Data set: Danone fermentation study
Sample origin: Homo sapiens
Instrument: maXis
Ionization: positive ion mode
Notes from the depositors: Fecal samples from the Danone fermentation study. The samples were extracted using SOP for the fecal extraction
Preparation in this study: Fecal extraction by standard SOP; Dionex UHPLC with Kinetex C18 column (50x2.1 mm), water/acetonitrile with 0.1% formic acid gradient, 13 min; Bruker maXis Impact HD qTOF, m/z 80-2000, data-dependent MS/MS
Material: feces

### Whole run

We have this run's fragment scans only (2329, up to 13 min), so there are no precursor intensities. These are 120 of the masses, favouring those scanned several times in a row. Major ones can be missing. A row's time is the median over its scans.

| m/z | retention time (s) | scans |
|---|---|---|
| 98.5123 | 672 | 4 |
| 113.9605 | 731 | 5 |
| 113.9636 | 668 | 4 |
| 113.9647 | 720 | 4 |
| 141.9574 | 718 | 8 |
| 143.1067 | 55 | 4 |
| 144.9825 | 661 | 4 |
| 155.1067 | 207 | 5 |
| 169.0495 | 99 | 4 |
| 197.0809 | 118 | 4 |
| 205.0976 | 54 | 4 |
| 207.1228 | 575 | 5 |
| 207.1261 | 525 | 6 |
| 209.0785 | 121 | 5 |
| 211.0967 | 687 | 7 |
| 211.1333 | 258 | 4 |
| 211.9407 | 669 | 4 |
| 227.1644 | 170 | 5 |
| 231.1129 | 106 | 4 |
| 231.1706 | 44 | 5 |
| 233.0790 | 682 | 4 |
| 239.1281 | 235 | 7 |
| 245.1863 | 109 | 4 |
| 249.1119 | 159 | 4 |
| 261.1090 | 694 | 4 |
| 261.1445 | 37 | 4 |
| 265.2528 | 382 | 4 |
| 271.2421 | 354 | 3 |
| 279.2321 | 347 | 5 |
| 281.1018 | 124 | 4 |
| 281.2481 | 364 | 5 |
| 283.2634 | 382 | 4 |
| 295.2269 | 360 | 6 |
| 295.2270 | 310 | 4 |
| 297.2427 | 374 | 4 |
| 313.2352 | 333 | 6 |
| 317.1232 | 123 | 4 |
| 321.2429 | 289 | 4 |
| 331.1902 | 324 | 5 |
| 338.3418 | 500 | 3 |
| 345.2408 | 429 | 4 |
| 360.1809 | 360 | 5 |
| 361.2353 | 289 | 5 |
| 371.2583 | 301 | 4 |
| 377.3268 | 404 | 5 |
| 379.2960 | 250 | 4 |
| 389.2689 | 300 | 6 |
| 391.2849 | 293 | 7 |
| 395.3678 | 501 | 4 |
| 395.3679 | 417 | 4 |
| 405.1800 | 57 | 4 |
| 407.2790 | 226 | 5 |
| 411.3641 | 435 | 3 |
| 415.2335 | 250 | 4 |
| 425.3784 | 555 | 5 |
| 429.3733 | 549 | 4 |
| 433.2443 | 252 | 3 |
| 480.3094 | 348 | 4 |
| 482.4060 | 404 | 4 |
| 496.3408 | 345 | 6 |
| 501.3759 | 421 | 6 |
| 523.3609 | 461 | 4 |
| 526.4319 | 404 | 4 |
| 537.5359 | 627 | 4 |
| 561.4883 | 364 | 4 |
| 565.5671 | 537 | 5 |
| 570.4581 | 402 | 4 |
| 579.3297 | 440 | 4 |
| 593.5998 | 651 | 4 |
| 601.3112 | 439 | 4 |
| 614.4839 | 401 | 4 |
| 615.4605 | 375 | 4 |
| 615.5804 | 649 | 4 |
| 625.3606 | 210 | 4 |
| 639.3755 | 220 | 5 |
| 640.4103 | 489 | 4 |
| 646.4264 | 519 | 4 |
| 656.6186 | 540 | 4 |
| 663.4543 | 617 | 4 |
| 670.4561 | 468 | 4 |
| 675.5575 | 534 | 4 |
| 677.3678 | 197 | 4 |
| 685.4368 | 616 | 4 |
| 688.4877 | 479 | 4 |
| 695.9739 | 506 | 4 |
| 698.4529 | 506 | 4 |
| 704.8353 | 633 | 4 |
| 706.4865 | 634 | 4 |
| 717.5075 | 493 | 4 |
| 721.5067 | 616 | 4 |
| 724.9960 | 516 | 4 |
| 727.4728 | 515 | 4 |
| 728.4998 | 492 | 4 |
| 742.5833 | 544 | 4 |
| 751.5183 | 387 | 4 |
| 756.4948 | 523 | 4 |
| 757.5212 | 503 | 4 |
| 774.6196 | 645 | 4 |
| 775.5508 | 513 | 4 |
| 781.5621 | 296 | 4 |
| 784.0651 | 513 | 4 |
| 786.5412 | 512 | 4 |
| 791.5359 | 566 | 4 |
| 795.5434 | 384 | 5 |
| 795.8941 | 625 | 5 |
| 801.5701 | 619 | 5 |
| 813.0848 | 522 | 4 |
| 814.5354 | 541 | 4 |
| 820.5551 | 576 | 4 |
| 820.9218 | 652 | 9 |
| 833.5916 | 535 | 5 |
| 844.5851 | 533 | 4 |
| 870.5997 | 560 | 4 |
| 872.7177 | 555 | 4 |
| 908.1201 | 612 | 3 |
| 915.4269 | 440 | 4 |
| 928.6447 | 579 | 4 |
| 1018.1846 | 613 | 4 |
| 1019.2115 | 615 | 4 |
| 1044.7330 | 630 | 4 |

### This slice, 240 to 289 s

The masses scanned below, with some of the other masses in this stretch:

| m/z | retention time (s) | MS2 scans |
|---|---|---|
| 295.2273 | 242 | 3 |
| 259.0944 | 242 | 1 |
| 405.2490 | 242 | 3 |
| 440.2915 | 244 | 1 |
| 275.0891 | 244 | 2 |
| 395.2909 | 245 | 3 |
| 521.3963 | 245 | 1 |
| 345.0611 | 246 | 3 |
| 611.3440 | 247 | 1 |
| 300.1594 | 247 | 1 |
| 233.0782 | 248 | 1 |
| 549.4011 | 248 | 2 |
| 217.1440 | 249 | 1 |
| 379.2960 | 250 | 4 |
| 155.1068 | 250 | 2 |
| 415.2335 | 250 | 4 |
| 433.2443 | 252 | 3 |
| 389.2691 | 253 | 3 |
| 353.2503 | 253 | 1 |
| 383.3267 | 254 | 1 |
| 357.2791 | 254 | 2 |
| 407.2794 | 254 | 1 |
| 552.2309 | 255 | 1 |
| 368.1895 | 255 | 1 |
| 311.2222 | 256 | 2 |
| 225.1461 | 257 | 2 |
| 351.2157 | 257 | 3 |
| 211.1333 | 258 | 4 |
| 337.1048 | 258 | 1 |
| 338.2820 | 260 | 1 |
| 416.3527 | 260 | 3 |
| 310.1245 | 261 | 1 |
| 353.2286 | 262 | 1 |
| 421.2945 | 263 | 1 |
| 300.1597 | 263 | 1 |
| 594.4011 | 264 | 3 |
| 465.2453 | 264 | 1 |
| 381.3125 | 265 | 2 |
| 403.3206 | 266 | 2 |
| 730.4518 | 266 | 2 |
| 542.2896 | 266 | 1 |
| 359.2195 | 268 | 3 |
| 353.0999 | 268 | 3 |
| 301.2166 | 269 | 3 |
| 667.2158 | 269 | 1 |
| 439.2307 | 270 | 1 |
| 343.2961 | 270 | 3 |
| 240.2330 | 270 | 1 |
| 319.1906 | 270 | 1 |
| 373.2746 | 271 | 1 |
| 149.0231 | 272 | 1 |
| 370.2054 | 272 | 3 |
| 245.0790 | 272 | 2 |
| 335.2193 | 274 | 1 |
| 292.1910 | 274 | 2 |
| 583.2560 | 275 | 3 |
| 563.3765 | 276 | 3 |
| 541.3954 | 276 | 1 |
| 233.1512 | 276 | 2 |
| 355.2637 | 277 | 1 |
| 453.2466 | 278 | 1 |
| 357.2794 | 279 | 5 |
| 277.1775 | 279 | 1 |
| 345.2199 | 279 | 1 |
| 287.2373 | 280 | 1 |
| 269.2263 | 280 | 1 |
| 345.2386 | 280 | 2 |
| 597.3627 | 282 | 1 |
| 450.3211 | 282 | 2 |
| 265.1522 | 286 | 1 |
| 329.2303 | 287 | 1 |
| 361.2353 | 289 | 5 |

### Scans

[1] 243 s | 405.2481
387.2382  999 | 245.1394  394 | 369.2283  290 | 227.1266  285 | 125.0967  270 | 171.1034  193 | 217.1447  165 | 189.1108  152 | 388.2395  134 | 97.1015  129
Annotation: Ion formula probably C20H37O8+.
Peak assignments: 97.1015: C7H13+; 125.0967: C8H13O+; 245.1394: C12H21O5+ (loss of C8H16O3); 369.2283: C20H33O6+ (loss of 2 H2O); 387.2382: C20H35O7+ (loss of H2O)

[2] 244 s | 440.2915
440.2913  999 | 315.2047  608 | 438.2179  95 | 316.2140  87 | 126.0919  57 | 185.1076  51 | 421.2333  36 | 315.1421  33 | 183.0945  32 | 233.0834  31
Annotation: Ion formula probably C26H38N3O3+. This scan alone may not settle the call.

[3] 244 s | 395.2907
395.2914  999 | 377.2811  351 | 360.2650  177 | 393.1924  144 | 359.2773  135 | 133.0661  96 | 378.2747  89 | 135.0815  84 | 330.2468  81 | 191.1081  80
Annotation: Ion formula probably C22H39N2O4+. This scan alone may not settle the call.

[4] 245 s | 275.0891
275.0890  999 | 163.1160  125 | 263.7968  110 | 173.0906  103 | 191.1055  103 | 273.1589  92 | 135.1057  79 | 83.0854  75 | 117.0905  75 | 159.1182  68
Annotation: Ion formula probably C13H16NaO5+. Another ion of the same compound would help confirm this.

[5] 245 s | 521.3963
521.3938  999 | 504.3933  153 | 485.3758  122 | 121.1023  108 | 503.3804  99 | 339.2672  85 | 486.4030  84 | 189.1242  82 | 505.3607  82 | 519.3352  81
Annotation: Ion formula probably C30H53N2O5+. This scan alone may not settle the call.

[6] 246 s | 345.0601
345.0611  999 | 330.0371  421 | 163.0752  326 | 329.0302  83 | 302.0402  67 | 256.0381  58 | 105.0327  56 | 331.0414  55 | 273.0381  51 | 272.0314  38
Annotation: Likely formula C17H12O8 ([M+H]+, ion C17H13O8+). (p = 0.88).
Peak assignments: 105.0327: C7H5O+; 329.0302: C16H9O8+ (loss of CH4); 330.0371: C16H10O8+•; 345.0611: C17H13O8+ (precursor)
Chance of each structure for C17H12O8 [M+H]+: 5,3',4'-Trihydroxy-3-methoxy-6,7-methylenedioxyflavone, COc1c(-c2ccc(O)c(O)c2)oc2cc3c(c(O)c2c1=O)OCO3: 0.07; Wharangin, COc1c(-c2ccc(O)c(O)c2)oc2c3c(cc(O)c2c1=O)OCO3: 0.03; not listed: 0.90

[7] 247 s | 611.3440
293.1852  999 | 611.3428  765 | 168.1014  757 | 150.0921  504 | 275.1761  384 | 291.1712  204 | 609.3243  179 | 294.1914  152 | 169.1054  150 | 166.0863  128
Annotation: Likely formula C33H46N4O7 ([M+H]+, ion C33H47N4O7+). (p = 0.78).
Peak assignments: 150.0921: C9H12NO+; 166.0863: C9H12NO2+; 168.1014: C9H14NO2+; 275.1761: C16H23N2O2+; 291.1712: C16H23N2O3+; 293.1852: C16H25N2O3+; 611.3428: C33H47N4O7+ (precursor)

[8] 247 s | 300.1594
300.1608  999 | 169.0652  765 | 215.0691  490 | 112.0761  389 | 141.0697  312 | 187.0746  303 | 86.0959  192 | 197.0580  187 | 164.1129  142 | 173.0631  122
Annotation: The ion is C18H22NO3+. This scan alone may not settle the call. (p = 0.95).
Peak assignments: 86.0959: C5H12N+; 112.0761: C6H10NO+ (loss of C12H12O2); 141.0697: C11H9+ (loss of C7H13NO3); 169.0652: C12H9O+ (loss of C6H13NO2); 187.0746: C12H11O2+ (loss of C6H11NO); 300.1608: C18H22NO3+ (precursor)
Chance of each structure for C18H21NO3 [M+H]+: O=c1oc2c(CN3CCCCC3)c(O)ccc2c2c1CCC2: 0.06; O=C(c1coc2ccc(O)c(CN3CCCCC3)c12)C1CC1: 0.05; O=C(C=CC=CC=Cc1ccc(O)c(O)c1)N1CCCCC1: 0.04; not listed: 0.85

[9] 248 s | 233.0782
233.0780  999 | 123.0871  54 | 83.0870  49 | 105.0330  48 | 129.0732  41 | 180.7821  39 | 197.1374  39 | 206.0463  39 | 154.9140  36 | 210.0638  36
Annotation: The ion is C11H14NaO4+. Another ion of the same compound would help confirm this.

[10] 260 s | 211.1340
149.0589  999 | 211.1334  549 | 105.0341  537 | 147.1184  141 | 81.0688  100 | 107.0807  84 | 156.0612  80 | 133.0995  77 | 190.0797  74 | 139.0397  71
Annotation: Losses from the precursor: CH2O2 + H2O to 147.1184. No formula scored well. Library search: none.

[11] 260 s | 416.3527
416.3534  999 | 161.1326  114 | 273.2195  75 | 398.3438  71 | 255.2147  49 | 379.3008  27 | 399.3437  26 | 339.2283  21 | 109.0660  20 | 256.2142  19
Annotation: [M+H]+ of C27H45NO2; best candidate, uncertain: Tomatidine, CC1CCC2(NC1)OC1CC3C4CCC5CC(O)CCC5(C)C4CCC3(C)C1C2C.

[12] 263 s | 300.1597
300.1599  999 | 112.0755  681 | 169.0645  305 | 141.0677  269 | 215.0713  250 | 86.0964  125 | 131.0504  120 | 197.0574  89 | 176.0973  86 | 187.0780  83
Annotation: The ion is C18H22NO3+.

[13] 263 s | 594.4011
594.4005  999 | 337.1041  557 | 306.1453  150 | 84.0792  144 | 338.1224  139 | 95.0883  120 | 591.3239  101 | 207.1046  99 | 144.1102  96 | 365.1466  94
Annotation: Ion formula probably C33H56NO8+. This scan alone may not settle the call.

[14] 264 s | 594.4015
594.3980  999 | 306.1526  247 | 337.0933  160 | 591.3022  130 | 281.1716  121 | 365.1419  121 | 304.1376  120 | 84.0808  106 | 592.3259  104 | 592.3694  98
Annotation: Ion formula probably C33H56NO8+. This scan alone may not settle the call.

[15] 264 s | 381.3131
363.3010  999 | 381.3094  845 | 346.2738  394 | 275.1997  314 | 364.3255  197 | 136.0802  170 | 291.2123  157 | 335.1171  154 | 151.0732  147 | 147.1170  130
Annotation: Ion formula probably C22H41N2O3+. This scan alone may not settle the call.

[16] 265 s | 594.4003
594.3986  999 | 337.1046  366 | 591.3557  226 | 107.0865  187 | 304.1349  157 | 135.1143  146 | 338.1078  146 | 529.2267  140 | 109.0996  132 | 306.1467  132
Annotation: Ion formula probably C33H56NO8+.

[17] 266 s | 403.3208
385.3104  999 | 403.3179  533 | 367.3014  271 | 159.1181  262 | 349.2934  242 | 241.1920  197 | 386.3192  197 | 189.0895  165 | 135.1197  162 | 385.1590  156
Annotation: Losses from the precursor: H2O to 385.3104. Ranked ion formulas (unconfirmed): C26H43O3+, score 0.70. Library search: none.

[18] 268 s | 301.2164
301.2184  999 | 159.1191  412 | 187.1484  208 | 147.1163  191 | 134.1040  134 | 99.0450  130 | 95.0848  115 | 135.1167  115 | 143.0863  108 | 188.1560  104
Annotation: Fragments with one fitting formula: 147.1163 C11H15+, 135.1167 C10H15+. No formula scored well. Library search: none.

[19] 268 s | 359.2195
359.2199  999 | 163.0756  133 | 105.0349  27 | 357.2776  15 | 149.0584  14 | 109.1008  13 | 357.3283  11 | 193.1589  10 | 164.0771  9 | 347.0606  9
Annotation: Ion formula probably C20H32NaO4+. (p = 0.74).
Peak assignments: 109.1008: C8H13+; 163.0756: C10H11O2+ (loss of C10H21NaO2); 193.1589: C13H21O+ (loss of C7H11NaO3); 359.2199: C20H32NaO4+ (precursor)

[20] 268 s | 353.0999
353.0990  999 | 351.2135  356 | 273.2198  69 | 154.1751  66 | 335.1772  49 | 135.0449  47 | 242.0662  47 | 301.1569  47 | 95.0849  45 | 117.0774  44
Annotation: Ion formula probably C18H18NaO6+. This scan alone may not settle the call.

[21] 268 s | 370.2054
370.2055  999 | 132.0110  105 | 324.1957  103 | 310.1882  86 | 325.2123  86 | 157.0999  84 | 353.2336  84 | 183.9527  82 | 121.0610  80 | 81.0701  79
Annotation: Ion formula probably C19H32NO4S+. This scan alone may not settle the call.

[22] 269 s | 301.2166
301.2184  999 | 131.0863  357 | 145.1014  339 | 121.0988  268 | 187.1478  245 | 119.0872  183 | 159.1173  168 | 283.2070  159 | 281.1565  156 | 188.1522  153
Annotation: Losses from the precursor: H2O to 283.2070. Fragments with one fitting formula: 159.1173 C12H15+, 145.1014 C11H13+. No formula scored well. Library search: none.

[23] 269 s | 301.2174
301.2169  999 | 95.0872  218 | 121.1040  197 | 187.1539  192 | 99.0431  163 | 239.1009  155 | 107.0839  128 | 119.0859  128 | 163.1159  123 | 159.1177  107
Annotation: The ion is C20H29O2+. This scan alone may not settle the call.

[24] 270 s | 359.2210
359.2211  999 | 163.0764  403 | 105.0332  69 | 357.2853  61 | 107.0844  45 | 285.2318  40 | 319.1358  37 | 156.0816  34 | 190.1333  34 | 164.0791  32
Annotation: Ion formula probably C20H32NaO4+. This scan alone may not settle the call. (p = 0.81).
Peak assignments: 105.0332: C7H5O+; 163.0764: C10H11O2+ (loss of C10H21NaO2); 359.2211: C20H32NaO4+ (precursor)

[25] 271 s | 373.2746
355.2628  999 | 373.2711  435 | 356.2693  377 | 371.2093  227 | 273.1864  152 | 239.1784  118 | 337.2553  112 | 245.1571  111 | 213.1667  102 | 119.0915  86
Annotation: The ion is C24H37O3+.

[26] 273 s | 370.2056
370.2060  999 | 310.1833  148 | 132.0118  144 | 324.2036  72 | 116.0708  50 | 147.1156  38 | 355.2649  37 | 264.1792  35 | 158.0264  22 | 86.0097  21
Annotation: Ion formula probably C19H32NO4S+. This scan alone may not settle the call. (p = 0.68).
Peak assignments: 116.0708: C5H10NO2+; 132.0118: C4H6NO2S+; 158.0264: C6H8NO2S+; 310.1833: C17H28NO2S+ (loss of C2H4O2); 370.2060: C19H32NO4S+ (precursor)

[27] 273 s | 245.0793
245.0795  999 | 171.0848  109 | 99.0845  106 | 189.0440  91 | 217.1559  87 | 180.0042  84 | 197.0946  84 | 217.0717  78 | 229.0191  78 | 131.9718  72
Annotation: Ion formula probably C12H14NaO4+. This scan alone may not settle the call.

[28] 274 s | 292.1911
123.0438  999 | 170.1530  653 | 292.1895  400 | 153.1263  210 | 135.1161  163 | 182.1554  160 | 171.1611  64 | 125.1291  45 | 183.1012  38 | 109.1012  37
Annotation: The ion is C17H26NO3+. This scan alone may not settle the call. (p = 0.94).
Peak assignments: 123.0438: C7H7O2+ (loss of C10H19NO); 135.1161: C10H15+ (loss of C7H11NO3); 292.1895: C17H26NO3+ (precursor)

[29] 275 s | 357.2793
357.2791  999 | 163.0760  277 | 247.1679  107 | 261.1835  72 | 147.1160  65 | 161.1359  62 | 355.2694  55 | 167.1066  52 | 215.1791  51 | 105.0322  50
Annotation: Ion formula probably C24H37O2+.

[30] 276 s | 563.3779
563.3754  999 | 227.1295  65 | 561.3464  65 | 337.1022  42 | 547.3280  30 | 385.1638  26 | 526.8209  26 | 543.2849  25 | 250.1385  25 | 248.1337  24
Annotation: The ion is C27H56NaO10+. Another ion of the same compound would help confirm this.

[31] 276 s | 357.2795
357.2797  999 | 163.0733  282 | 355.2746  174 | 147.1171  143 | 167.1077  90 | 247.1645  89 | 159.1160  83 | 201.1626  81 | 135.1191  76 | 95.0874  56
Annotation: Ion formula probably C24H37O2+.

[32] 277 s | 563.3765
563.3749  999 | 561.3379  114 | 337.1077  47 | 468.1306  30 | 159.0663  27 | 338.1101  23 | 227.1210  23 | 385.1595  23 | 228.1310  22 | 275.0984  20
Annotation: The ion is C27H56NaO10+. Another ion of the same compound would help confirm this.

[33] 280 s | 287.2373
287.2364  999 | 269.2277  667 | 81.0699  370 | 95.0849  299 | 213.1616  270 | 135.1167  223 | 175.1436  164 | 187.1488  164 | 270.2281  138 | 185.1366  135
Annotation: The ion is C20H31O+.

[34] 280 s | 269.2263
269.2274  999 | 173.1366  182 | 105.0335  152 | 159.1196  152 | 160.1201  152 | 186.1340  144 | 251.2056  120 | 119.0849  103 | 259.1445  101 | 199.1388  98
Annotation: The ion is C20H29+. Another ion of the same compound would help confirm this.

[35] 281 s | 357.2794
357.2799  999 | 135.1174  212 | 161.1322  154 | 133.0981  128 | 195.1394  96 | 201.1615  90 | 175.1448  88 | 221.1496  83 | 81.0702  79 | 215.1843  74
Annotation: The ion is C24H37O2+.

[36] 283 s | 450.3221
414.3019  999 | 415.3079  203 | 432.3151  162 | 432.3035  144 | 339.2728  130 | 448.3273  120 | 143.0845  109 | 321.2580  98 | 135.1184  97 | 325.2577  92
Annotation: The ion is C26H44NO5+.

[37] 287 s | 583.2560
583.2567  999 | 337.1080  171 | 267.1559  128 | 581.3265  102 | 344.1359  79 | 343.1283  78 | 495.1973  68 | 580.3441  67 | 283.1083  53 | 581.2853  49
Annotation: Ion formula probably C33H35N4O6+.

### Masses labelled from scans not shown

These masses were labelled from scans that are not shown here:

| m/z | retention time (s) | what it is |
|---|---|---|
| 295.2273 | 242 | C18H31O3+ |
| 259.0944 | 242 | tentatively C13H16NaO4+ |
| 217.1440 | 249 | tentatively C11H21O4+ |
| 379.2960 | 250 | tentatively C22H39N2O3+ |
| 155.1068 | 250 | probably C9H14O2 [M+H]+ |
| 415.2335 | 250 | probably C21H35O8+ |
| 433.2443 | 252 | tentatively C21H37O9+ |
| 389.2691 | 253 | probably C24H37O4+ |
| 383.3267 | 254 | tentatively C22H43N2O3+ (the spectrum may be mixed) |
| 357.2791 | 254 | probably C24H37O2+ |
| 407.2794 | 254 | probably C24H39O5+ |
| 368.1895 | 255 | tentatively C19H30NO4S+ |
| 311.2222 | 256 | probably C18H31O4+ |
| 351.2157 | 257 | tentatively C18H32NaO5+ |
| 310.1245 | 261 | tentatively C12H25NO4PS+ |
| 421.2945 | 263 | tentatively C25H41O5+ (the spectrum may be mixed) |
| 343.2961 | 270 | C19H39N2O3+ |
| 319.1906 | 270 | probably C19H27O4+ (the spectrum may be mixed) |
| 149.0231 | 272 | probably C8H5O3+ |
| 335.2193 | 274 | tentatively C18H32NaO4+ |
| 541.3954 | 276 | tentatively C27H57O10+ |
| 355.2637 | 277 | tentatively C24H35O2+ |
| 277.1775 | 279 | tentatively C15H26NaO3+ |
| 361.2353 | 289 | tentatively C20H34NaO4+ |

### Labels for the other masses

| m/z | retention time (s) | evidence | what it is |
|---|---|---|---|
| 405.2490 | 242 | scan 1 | tentatively C20H37O8+ |
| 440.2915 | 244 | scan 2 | tentatively C26H38N3O3+ |
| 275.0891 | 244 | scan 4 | tentatively C13H16NaO5+ |
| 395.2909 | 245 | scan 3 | tentatively C22H39N2O4+ |
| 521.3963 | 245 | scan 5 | tentatively C30H53N2O5+ |
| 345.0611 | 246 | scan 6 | probably C17H12O8 [M+H]+ |
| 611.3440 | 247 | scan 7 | probably C33H46N4O7 [M+H]+ |
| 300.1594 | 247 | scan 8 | probably C18H22NO3+ |
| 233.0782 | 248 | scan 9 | probably C11H14NaO4+ |
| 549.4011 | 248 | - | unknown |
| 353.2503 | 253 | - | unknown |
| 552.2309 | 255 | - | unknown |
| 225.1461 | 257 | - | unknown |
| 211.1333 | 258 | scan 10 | unknown |
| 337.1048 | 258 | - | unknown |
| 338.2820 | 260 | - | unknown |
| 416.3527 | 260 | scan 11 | tentatively Tomatidine, C27H45NO2 [M+H]+ |
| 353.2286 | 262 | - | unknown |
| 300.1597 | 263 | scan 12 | probably C18H22NO3+ |
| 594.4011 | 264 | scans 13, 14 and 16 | tentatively C33H56NO8+ |
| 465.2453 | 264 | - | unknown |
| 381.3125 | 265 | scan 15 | tentatively C22H41N2O3+ |
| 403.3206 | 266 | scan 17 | unknown |
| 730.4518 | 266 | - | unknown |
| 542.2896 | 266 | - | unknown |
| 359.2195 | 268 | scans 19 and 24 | tentatively C20H32NaO4+ |
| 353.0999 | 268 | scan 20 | tentatively C18H18NaO6+ |
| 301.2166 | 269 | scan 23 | probably C20H29O2+ |
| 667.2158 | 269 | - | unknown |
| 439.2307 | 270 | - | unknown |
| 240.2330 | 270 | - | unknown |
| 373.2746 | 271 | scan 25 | probably C24H37O3+ |
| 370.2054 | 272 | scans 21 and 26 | tentatively C19H32NO4S+ |
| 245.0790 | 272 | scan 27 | tentatively C12H14NaO4+ |
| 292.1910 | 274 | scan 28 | probably C17H26NO3+ |
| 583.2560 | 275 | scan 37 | tentatively C33H35N4O6+ |
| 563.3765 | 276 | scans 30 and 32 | probably C27H56NaO10+ |
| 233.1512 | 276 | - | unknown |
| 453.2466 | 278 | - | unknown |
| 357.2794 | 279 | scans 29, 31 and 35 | tentatively C24H37O2+ |
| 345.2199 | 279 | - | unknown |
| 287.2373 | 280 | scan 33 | probably C20H31O+ |
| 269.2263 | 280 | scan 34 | probably C20H29+ |
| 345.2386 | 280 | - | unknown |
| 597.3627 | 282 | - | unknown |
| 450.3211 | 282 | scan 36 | probably C26H44NO5+ |
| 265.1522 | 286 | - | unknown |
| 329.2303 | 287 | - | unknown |